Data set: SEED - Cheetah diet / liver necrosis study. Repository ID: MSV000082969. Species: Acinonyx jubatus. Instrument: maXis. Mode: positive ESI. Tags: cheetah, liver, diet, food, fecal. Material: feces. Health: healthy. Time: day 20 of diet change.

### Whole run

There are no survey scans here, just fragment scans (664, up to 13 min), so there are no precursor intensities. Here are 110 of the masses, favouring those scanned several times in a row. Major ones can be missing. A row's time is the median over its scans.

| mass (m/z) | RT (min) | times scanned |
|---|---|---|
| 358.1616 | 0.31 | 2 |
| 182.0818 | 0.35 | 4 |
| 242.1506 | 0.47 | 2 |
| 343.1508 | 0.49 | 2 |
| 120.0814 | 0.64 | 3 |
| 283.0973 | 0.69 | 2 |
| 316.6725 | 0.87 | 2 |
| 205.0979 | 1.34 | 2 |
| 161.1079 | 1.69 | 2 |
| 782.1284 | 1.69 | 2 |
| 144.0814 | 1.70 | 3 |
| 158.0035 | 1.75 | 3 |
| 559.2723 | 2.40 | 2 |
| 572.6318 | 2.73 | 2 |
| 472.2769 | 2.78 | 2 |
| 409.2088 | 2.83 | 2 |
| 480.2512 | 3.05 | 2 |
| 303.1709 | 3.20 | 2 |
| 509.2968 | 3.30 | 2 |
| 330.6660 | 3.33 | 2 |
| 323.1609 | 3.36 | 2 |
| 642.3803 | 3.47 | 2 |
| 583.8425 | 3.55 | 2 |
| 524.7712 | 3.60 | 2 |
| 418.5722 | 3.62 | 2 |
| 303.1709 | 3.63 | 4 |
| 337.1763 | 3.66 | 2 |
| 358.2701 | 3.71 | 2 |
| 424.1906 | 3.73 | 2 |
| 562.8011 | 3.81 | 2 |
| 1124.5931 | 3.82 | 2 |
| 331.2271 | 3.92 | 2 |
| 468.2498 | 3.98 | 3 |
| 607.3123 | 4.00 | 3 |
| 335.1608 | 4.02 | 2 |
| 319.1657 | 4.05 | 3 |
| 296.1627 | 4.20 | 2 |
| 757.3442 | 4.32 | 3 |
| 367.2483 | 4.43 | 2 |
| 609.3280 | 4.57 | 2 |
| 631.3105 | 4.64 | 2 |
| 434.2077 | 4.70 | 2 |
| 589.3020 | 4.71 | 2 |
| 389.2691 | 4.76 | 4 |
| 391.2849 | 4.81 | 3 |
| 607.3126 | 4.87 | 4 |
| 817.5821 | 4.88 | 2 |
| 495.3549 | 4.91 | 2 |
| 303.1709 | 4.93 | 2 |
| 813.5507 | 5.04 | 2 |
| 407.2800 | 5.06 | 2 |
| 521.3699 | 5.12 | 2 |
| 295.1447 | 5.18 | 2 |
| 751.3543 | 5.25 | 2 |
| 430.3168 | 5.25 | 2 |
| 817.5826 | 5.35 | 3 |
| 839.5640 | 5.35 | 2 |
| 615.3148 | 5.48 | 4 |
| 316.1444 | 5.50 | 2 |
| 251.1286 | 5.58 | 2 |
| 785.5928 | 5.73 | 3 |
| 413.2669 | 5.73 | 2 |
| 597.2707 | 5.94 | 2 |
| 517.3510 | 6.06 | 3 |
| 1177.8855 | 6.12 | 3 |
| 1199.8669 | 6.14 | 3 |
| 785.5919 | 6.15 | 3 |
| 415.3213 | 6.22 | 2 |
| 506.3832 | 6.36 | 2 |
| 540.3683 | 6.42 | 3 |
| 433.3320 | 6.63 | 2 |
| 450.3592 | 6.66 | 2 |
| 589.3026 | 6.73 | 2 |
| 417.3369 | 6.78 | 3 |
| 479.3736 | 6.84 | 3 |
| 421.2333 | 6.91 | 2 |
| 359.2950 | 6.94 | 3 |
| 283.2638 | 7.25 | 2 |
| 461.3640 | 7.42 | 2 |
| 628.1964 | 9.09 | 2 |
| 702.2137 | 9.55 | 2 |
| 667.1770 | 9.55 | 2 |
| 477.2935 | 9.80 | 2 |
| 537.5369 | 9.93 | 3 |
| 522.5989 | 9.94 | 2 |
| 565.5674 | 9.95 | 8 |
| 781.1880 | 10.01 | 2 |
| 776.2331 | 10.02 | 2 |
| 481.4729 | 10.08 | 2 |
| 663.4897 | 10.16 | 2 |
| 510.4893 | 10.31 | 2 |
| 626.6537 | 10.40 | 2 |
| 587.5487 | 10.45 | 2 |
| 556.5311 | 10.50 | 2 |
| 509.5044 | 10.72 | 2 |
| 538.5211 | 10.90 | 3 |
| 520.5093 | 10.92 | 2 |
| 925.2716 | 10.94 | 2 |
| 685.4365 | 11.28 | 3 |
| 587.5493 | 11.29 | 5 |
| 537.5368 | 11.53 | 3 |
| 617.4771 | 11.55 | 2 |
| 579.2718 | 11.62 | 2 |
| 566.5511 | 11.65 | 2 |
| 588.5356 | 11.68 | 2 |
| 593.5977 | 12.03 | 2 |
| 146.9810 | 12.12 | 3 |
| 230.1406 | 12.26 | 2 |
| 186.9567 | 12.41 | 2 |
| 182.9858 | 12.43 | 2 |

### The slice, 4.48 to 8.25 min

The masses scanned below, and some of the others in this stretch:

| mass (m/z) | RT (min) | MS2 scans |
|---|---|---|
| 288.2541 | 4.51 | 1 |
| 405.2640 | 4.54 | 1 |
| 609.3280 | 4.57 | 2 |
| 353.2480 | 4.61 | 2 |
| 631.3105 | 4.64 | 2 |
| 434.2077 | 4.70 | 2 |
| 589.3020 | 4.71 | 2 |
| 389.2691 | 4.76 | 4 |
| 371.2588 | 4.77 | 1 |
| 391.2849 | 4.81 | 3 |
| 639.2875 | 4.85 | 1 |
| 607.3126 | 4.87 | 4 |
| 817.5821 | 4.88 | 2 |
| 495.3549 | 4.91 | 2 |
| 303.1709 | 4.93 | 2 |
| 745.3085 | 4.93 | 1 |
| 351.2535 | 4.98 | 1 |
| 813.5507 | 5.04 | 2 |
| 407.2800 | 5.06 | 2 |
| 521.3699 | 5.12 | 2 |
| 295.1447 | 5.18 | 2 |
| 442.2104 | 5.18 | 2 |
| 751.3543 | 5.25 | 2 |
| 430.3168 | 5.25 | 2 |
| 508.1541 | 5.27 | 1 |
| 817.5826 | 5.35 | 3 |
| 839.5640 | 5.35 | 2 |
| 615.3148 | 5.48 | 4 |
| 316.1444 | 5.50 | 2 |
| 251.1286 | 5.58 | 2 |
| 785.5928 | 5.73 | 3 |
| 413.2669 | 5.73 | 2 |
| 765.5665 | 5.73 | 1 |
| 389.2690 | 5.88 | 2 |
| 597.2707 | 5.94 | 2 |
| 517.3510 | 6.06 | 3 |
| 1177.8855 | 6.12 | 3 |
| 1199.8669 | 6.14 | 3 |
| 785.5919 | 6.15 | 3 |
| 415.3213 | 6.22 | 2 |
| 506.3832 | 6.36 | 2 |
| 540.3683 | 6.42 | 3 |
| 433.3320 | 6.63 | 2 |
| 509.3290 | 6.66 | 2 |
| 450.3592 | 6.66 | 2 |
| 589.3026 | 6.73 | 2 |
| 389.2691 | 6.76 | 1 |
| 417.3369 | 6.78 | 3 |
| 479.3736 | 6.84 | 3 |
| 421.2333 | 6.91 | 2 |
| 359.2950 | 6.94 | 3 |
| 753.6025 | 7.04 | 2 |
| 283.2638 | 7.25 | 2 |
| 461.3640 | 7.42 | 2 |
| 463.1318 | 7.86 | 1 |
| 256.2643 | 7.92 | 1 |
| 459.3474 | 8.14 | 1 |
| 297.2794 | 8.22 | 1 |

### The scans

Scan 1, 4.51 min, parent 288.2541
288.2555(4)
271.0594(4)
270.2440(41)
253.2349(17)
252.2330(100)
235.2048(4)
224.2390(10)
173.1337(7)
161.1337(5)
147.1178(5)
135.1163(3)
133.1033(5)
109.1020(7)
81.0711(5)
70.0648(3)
Likely formula C16H33NO3 ([M+H]+, ion C16H34NO3+).
Peak formulas, by exact mass: 81.0711 C6H9+ | 109.1020 C8H13+ | 147.1178 C11H15+ | 224.2390 C15H30N+ | 252.2330 C16H30NO+ | 270.2440 C16H32NO2+ | 288.2555 C16H34NO3+ (precursor)

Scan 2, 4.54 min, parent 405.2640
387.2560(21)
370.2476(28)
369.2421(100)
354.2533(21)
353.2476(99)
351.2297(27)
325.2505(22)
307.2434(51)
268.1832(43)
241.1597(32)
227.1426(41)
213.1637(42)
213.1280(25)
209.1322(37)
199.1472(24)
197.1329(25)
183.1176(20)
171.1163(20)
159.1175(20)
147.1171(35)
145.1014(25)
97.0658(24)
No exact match. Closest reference: 3alpha,6beta,7beta,12alpha-Tetrahydroxy-5beta-cholan-24-oic Acid, CC(CCC(=O)O)C1CCC2C3C(O)C(O)C4CC(O)CCC4(C)C3CC(O)C12C ([M+H-2H2O]+ 389.2686), shifted by +15.9949 (+O). (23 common, 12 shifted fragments) Ion formula C24H37O5+. The formula is firmer than the structure.
Peak formulas, by exact mass: 145.1014 C11H13+ | 147.1171 C11H15+ | 159.1175 C12H15+ | 183.1176 C14H15+ | 197.1329 C15H17+ | 209.1322 C16H17+ | 213.1280 C15H17O+ | 213.1637 C16H21+ | 227.1426 C16H19O+ | 241.1597 C17H21O+ | 268.1832 C19H24O+• | 307.2434 C23H31+ | 369.2421 C24H33O3+ | 387.2560 C24H35O4+

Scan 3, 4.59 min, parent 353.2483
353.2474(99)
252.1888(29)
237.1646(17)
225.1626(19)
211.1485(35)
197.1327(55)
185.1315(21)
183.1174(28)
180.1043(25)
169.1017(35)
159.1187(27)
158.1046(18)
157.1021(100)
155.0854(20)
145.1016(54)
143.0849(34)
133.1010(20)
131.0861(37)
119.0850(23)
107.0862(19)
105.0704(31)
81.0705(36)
The ion is C24H33O2+.
Peak formulas, by exact mass: 81.0705 C6H9+ | 105.0704 C8H9+ | 107.0862 C8H11+ | 119.0850 C9H11+ | 131.0861 C10H11+ | 133.1010 C10H13+ | 145.1016 C11H13+ | 155.0854 C12H11+ | 157.1021 C12H13+ | 169.1017 C13H13+ | 183.1174 C14H15+ | 197.1327 C15H17+ | 211.1485 C16H19+ | 237.1646 C18H21+ | 252.1888 C19H24+• | 353.2474 C24H33O2+ (precursor)

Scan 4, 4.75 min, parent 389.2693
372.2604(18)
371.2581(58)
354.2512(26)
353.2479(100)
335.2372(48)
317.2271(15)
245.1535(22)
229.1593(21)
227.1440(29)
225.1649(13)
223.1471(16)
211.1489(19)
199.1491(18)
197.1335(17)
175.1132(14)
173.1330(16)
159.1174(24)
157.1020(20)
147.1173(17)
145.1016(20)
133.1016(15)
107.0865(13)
[M+H-2H2O]+ of 3alpha,6beta,7beta,12alpha-Tetrahydroxy-5beta-cholan-24-oic Acid (C24H40O6); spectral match. CC(CCC(=O)O)C1CCC2C3C(O)C(O)C4CC(O)CCC4(C)C3CC(O)C12C Could also be 2b-Hydroxycholate (CC(CCC(=O)O)C1CCC2C3C(O)CC4CC(O)C(O)CC4(C)C3CC(O)C12C).
Peak formulas, by exact mass: 107.0865 C8H11+ | 133.1016 C10H13+ | 145.1016 C11H13+ | 147.1173 C11H15+ | 157.1020 C12H13+ | 159.1174 C12H15+ | 173.1330 C13H17+ | 175.1132 C12H15O+ | 197.1335 C15H17+ | 199.1491 C15H19+ | 211.1489 C16H19+ | 225.1649 C17H21+ | 227.1440 C16H19O+ | 229.1593 C16H21O+ | 245.1535 C16H21O2+ | 317.2271 C24H29+ | 335.2372 C24H31O+ | 353.2479 C24H33O2+ | 371.2581 C24H35O3+

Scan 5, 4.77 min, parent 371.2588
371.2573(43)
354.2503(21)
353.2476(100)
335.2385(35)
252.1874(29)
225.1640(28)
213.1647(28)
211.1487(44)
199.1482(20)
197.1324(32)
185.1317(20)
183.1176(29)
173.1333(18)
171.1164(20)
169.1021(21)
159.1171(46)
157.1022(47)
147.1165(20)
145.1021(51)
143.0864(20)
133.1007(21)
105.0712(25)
The ion is C24H35O3+.
Peak formulas, by exact mass: 105.0712 C8H9+ | 133.1007 C10H13+ | 143.0864 C11H11+ | 145.1021 C11H13+ | 147.1165 C11H15+ | 157.1022 C12H13+ | 159.1171 C12H15+ | 169.1021 C13H13+ | 171.1164 C13H15+ | 173.1333 C13H17+ | 183.1176 C14H15+ | 197.1324 C15H17+ | 199.1482 C15H19+ | 211.1487 C16H19+ | 213.1647 C16H21+ | 225.1640 C17H21+ | 252.1874 C19H24+• | 335.2385 C24H31O+ | 353.2476 C24H33O2+ | 371.2573 C24H35O3+ (precursor)

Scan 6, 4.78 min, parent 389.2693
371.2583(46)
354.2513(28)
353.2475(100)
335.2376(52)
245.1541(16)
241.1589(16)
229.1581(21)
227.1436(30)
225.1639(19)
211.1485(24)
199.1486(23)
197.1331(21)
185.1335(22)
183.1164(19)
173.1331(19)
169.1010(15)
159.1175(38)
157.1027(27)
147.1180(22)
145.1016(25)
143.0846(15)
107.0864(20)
[M+H-2H2O]+ of 3alpha,6beta,7beta,12alpha-Tetrahydroxy-5beta-cholan-24-oic Acid (C24H40O6); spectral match. C(CC(=O)O)C(C)C1CCC2C3C(O)C(O)C4CC(O)CCC4(C)C3CC(O)C12C.
Peak formulas, by exact mass: 107.0864 C8H11+ | 145.1016 C11H13+ | 147.1180 C11H15+ | 157.1027 C12H13+ | 159.1175 C12H15+ | 169.1010 C13H13+ | 173.1331 C13H17+ | 183.1164 C14H15+ | 185.1335 C14H17+ | 197.1331 C15H17+ | 199.1486 C15H19+ | 211.1485 C16H19+ | 225.1639 C17H21+ | 227.1436 C16H19O+ | 229.1581 C16H21O+ | 241.1589 C17H21O+ | 245.1541 C16H21O2+ | 335.2376 C24H31O+ | 353.2475 C24H33O2+ | 371.2583 C24H35O3+

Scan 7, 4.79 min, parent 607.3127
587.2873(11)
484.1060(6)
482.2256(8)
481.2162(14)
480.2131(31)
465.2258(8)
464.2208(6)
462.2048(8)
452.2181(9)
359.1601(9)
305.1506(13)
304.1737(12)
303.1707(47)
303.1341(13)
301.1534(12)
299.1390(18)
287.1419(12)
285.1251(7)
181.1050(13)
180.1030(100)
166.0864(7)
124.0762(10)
Likely formula C33H42N4O7 ([M+H]+, ion C33H43N4O7+).
Peak formulas, by exact mass: 124.0762 C7H10NO+ | 166.0864 C9H12NO2+ | 180.1030 C10H14NO2+ | 285.1251 C16H17N2O3+ | 299.1390 C17H19N2O3+ | 303.1341 C16H19N2O4+ | 303.1707 C17H23N2O3+ | 305.1506 C16H21N2O4+ | 359.1601 C19H23N2O5+ | 452.2181 C25H30N3O5+ | 462.2048 C26H28N3O5+ | 480.2131 C26H30N3O6+

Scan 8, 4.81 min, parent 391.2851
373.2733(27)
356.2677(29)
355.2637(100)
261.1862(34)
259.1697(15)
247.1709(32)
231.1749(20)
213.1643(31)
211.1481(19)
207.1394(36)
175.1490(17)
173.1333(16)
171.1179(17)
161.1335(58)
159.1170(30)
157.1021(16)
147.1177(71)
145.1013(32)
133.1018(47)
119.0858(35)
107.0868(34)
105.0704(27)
Likely formula C24H38O4 ([M+H]+, ion C24H39O4+).
Structure candidates, most likely first: CC(CCC(=O)O)C1CCC2C3CC(=O)C4CC(O)CCC4(C)C3CCC12C as [M+H]+: 0.16 | 3beta,7beta-Dihydroxychol-5-en-24-oic Acid, CC(CCC(=O)O)C1CCC2C3C(O)C=C4CC(O)CCC4(C)C3CCC12C as [M+H]+: 0.06 | Muricholic acid, CC(CCC(=O)O)C1CCC2C3C(O)C(O)C4CC(O)CCC4(C)C3CCC12C as [M+H-H2O]+: 0.04 | 12alpha-hydroxy-3-oxo-5beta-cholan-24-oate, CC(CCC(=O)O)C1CCC2C3CCC4CC(=O)CCC4(C)C3CC(O)C12C as [M+H]+: 0.04 | something else: 0.70
Peak formulas, by exact mass: 105.0704 C8H9+ | 107.0868 C8H11+ | 119.0858 C9H11+ | 133.1018 C10H13+ | 145.1013 C11H13+ | 147.1177 C11H15+ | 157.1021 C12H13+ | 159.1170 C12H15+ | 161.1335 C12H17+ | 171.1179 C13H15+ | 173.1333 C13H17+ | 175.1490 C13H19+ | 207.1394 C13H19O2+ | 211.1481 C16H19+ | 213.1643 C16H21+ | 231.1749 C16H23O+ | 247.1709 C16H23O2+ | 259.1697 C17H23O2+ | 261.1862 C17H25O2+ | 355.2637 C24H35O2+ | 373.2733 C24H37O3+

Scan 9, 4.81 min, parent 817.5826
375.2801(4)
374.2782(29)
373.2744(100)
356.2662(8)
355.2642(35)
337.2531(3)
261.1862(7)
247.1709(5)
The ion is C48H81O10+.
Peak formulas, by exact mass: 247.1709 C16H23O2+ | 261.1862 C17H25O2+ | 355.2642 C24H35O2+ | 373.2744 C24H37O3+

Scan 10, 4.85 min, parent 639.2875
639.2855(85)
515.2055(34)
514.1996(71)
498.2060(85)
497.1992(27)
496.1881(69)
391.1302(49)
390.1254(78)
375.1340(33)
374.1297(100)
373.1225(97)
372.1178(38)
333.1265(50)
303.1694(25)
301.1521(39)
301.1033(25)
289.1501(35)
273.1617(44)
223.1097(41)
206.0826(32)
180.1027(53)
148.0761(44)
Tentative formulas, best first: C29H43N4O12+, score 0.13. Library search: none.

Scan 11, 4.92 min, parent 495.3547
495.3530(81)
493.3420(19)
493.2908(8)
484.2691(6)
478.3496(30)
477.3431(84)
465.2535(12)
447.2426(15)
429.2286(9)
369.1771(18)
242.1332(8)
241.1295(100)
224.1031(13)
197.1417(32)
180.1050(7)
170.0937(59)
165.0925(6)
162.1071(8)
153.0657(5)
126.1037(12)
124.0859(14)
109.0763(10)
Likely formula C26H46N4O5 ([M+H]+, ion C26H47N4O5+).
Structure candidates for C26H46N4O5 [M+H]+, most likely first: CCCCCCCCCCCCCC(O)CC(=O)NCCC(=O)NC(Cc1cncn1C)C(=O)O (in silico): 0.06 | Cn1cncc1CC(NC(=O)CCNC(=O)CCCCCCCCCCCCCCCO)C(=O)O (in silico): 0.04 | something else: 0.90
Peak formulas, by exact mass: 109.0763 C6H9N2+ | 126.1037 C6H12N3+ | 153.0657 C7H9N2O2+ | 165.0925 C10H13O2+ | 170.0937 C7H12N3O2+ | 224.1031 C10H14N3O3+ | 241.1295 C10H17N4O3+ | 477.3431 C26H45N4O4+ | 495.3530 C26H47N4O5+ (precursor)

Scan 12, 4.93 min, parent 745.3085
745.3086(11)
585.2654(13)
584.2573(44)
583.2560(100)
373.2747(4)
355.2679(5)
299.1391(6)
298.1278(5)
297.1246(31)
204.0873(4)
Likely formula C39H44N4O11 ([M+H]+, ion C39H45N4O11+).
Peak formulas, by exact mass: 204.0873 C8H14NO5+ | 297.1246 C17H17N2O3+ | 299.1391 C17H19N2O3+ | 373.2747 C24H37O3+ | 745.3086 C39H45N4O11+ (precursor)

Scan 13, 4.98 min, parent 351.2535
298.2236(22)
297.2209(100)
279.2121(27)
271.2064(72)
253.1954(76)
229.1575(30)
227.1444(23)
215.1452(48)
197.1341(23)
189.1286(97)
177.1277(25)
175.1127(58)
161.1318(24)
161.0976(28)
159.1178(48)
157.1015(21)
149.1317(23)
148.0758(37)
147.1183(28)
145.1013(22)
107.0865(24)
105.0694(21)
Likely formula C21H34O4 ([M+H]+, ion C21H35O4+). Class: Steroids and steroid derivatives.
Structure candidates for C21H34O4 [M+H]+, most likely first: Pregnanetriolone, CC(O)C1(O)CCC2C3CCC4CC(O)CCC4(C)C3C(=O)CC21C: 0.51 | CC(O)C1C(O)CC2C3CCC4CC(O)CCC4(C)C3C(=O)CC21C: 0.11 | CC(O)C1CCC2C3CCC4CC(O)CC(O)C4(C)C3C(=O)CC12C: 0.04 | something else: 0.34
Peak formulas, by exact mass: 105.0694 C8H9+ | 107.0865 C8H11+ | 145.1013 C11H13+ | 147.1183 C11H15+ | 157.1015 C12H13+ | 159.1178 C12H15+ | 161.0976 C11H13O+ | 175.1127 C12H15O+ | 177.1277 C12H17O+ | 189.1286 C13H17O+ | 253.1954 C19H25+ | 271.2064 C19H27O+ | 279.2121 C21H27+ | 297.2209 C21H29O+

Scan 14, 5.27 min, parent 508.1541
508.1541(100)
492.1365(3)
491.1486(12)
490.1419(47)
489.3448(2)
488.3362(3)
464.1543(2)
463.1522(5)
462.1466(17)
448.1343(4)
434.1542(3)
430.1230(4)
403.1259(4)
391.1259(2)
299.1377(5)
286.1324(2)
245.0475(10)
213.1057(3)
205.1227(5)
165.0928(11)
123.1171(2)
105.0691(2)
By mass alone: 123.1171 C9H15+. Tentative formulas, best first: C23H24F2N3O8+, score 0.09. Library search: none.

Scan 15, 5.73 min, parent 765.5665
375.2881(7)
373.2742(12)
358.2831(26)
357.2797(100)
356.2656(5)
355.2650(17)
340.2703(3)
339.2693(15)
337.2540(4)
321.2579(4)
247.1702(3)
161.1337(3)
Ion formula probably C48H77O7+. The call may need more than this one scan.
Structure candidates, most likely first: CC(CCC(=O)OC1CCC2(C)C(C1)CC(O)C1C2CCC2(C)C(C(C)CCC(=O)O)CCC12)C1CCC2C3C(=O)CC4CC(O)CCC4(C)C3CCC12C as [M+H]+: 0.12 | CC(CCC(=O)O)C1CCC2C3C(O)CC4CC(OC(=O)CCC(C)C5CCC6C7C(O)CC8CC(O)CCC8(C)C7CC(O)C56C)CCC4(C)C3CCC12C as [M+H-H2O]+: 0.04 | something else: 0.84
Peak formulas, by exact mass: 339.2693 C24H35O+ | 355.2650 C24H35O2+ | 357.2797 C24H37O2+ | 373.2742 C24H37O3+

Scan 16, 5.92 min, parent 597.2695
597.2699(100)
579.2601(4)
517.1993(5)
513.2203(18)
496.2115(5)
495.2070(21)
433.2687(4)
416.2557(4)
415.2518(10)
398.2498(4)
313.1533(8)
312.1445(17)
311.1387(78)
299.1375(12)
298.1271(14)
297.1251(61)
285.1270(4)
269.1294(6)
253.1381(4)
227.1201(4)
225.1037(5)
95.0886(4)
Likely formula C34H36N4O6 ([M+H]+, ion C34H37N4O6+).
Structure candidates for C34H36N4O6 [M+H]+, most likely first: C=CC1=C(C)C(C=c2[nH]c(=Cc3[nH]c(C=C4NC(=O)C(C)=C4C=C)c(C)c3CCC(=O)O)c(CCC(=O)OC)c2C)=NC1=O (in silico): 0.05 | C=CC1=C(C)C(C=c2[nH]c(=Cc3[nH]c(C=C4NC(=O)C(C)=C4C=C)c(C)c3CCC(=O)OC)c(CCC(=O)O)c2C)=NC1=O (in silico): 0.05 | something else: 0.90
Peak formulas, by exact mass: 225.1037 C14H13N2O+ | 227.1201 C14H15N2O+ | 269.1294 C16H17N2O2+ | 297.1251 C17H17N2O3+ | 311.1387 C18H19N2O3+ | 398.2498 C28H32NO+ | 495.2070 C29H27N4O4+ | 579.2601 C34H35N4O5+ | 597.2699 C34H37N4O6+ (precursor)

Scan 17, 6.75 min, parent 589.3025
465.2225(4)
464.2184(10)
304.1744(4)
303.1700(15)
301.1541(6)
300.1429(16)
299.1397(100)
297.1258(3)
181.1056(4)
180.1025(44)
[M+H]+ of C33H40N4O6; a weak lead is C=CC1=C(C)C(Cc2[nH]c(Cc3[nH]c(C=C4NC(=O)C(C)=C4CC)c(C)c3CCC(=O)O)c(CCC(=O)O)c2C)NC1=O or something close to it.
Peak formulas, by exact mass: 180.1025 C10H14NO2+ | 299.1397 C17H19N2O3+ | 301.1541 C17H21N2O3+ | 303.1700 C17H23N2O3+ | 464.2184 C26H30N3O5+

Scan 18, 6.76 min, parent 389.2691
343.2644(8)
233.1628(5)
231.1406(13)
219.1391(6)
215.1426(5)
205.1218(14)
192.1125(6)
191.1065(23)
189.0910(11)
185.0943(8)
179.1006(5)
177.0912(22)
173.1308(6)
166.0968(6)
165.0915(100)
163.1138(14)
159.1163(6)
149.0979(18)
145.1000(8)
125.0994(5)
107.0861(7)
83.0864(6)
Likely formula C24H36O4 ([M+H]+, ion C24H37O4+).
Structure candidates for C24H36O4 [M+H]+, most likely first: CC(=CCCC(C)CCCC1(C)CCc2c(C)c(O)c(C)c(C)c2O1)C(=O)O (in silico): 0.15 | CCCCCCCC=CC1(C)CCc2c(C)c(OCC(=O)O)c(C)c(C)c2O1: 0.09 | something else: 0.76
Peak formulas, by exact mass: 83.0864 C6H11+ | 107.0861 C8H11+ | 165.0915 C10H13O2+ | 177.0912 C11H13O2+ | 189.0910 C12H13O2+ | 191.1065 C12H15O2+ | 205.1218 C13H17O2+ | 215.1426 C15H19O+ | 219.1391 C14H19O2+ | 343.2644 C23H35O2+

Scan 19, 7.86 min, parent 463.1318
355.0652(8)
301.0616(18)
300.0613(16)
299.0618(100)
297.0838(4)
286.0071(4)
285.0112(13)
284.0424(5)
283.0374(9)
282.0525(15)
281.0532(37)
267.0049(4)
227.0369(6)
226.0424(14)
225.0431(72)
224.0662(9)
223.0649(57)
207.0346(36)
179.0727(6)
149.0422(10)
No confident formula. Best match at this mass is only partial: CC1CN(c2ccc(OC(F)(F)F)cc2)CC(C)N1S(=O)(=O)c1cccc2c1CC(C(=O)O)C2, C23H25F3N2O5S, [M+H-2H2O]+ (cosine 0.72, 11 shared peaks).

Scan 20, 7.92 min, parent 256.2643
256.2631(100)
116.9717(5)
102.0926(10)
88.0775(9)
The ion is C16H34NO+. This scan alone may not settle the call.

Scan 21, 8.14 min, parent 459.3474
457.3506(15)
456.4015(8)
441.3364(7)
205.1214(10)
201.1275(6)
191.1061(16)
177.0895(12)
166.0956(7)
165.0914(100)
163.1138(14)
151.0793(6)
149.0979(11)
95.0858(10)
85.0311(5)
Likely formula C29H46O4 ([M+H]+, ion C29H47O4+). This scan alone may not settle the call.
Structure candidates for C29H46O4 [M+H]+, most likely first: CC(=CCCC(C)CCCC(C)CCCC1(C)CCc2c(C)c(O)c(C)c(C)c2O1)C(=O)O (in silico): 0.12 | Cc1c(C)c2c(c(C=O)c1O)CCC(C)(C(=O)CCC(C)CCCC(C)CCCC(C)C)O2: 0.09 | something else: 0.79
Peak formulas, by exact mass: 95.0858 C7H11+ | 165.0914 C10H13O2+ | 201.1275 C14H17O+ | 441.3364 C29H45O3+

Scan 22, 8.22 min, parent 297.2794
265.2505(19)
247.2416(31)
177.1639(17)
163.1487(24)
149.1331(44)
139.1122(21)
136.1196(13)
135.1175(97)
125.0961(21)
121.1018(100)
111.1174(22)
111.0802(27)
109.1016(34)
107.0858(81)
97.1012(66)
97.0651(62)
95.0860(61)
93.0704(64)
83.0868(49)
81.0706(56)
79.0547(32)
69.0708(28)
Likely formula C19H36O2 ([M+H]+, ion C19H37O2+). Class: Fatty Acyls.
Peak formulas, by exact mass: 69.0708 C5H9+ | 79.0547 C6H7+ | 81.0706 C6H9+ | 83.0868 C6H11+ | 93.0704 C7H9+ | 95.0860 C7H11+ | 97.0651 C6H9O+ | 97.1012 C7H13+ | 107.0858 C8H11+ | 109.1016 C8H13+ | 111.0802 C7H11O+ | 111.1174 C8H15+ | 121.1018 C9H13+ | 125.0961 C8H13O+ | 135.1175 C10H15+ | 139.1122 C9H15O+ | 149.1331 C11H17+ | 163.1487 C12H19+ | 247.2416 C18H31+

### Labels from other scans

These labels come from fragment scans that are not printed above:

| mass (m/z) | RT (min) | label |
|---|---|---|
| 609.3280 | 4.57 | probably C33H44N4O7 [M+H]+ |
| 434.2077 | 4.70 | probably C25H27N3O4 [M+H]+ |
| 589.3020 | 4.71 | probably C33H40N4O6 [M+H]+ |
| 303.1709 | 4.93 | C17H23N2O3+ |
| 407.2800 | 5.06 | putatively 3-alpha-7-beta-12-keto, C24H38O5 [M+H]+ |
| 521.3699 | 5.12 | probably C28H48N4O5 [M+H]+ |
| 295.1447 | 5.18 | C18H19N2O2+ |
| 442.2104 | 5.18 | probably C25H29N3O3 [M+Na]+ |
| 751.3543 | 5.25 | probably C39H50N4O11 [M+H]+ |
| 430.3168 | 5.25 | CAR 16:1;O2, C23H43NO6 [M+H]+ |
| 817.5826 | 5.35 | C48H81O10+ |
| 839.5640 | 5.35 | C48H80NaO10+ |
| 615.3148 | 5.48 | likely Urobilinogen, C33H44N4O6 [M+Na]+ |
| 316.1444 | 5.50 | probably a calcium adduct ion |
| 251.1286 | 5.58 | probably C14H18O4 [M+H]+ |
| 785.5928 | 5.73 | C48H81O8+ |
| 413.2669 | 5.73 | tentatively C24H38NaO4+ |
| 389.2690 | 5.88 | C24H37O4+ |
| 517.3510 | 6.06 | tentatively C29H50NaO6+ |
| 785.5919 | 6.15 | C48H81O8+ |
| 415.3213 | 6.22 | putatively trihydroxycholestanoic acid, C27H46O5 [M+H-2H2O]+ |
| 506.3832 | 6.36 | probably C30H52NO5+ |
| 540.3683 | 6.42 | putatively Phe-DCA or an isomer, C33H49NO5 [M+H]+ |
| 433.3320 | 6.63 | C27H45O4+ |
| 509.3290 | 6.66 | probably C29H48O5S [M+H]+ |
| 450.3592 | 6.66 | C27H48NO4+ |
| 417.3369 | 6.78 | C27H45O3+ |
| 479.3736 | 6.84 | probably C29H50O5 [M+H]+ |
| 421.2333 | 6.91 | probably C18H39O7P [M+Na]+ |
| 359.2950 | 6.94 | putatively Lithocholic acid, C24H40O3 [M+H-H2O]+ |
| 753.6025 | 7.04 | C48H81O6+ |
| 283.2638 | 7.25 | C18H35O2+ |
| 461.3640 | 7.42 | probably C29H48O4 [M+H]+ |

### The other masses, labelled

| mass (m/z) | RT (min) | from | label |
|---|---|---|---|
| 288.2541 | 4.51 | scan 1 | probably C16H33NO3 [M+H]+ |
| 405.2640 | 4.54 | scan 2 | C24H37O5+ |
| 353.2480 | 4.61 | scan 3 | C24H33O2+ |
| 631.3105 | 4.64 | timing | probably [M+Na]+ of the molecule that gives 609.3280 (C33H44N4O7) |
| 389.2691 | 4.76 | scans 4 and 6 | putatively 3alpha,6beta,7beta,12alpha-Tetrahydroxy-5beta-cholan-24-oic Acid or an isomer, C24H40O6 [M+H-2H2O]+ |
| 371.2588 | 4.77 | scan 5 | C24H35O3+ |
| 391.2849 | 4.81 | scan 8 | probably C24H38O4 [M+H]+ |
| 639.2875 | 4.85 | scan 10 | unknown |
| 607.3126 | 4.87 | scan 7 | probably C33H42N4O7 [M+H]+ |
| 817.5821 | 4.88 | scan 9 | C48H81O10+ |
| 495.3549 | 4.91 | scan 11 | probably C26H46N4O5 [M+H]+ |
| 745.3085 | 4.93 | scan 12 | probably C39H44N4O11 [M+H]+ |
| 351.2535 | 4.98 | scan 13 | probably C21H34O4 [M+H]+ |
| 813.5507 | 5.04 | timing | probably [2M+H]+ of the molecule that gives 407.2800 (putatively 3-alpha-7-beta-12-keto) |
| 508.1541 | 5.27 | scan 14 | unknown |
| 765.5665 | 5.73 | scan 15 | tentatively C48H77O7+ |
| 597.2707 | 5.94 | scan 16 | probably C34H36N4O6 [M+H]+ |
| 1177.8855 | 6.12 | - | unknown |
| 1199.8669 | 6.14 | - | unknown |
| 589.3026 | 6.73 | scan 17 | tentatively C=CC1=C(C)C(Cc2[nH]c(Cc3[nH]c(C=C4NC(=O)C(C)=C4CC)c(C)c3CCC(=O)O)c(CCC(=O)O)c2C)NC1=O or an isomer, C33H40N4O6 [M+H]+ |
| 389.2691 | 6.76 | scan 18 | probably C24H36O4 [M+H]+ |
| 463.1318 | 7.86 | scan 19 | unknown |
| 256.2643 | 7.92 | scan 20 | probably C16H34NO+ |
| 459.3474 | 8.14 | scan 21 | probably C29H46O4 [M+H]+ |
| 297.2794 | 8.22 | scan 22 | probably C19H36O2 [M+H]+ |

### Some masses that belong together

- At 4.57 min, 2 masses probably come from one molecule, C33H44N4O7: 609.3280 [M+H]+ and 631.3105 [M+Na]+.
- At 5.06 min, 2 masses probably come from one molecule, putatively 3-alpha-7-beta-12-keto (C24H38O5): 407.2800 [M+H]+ and 813.5507 [2M+H]+.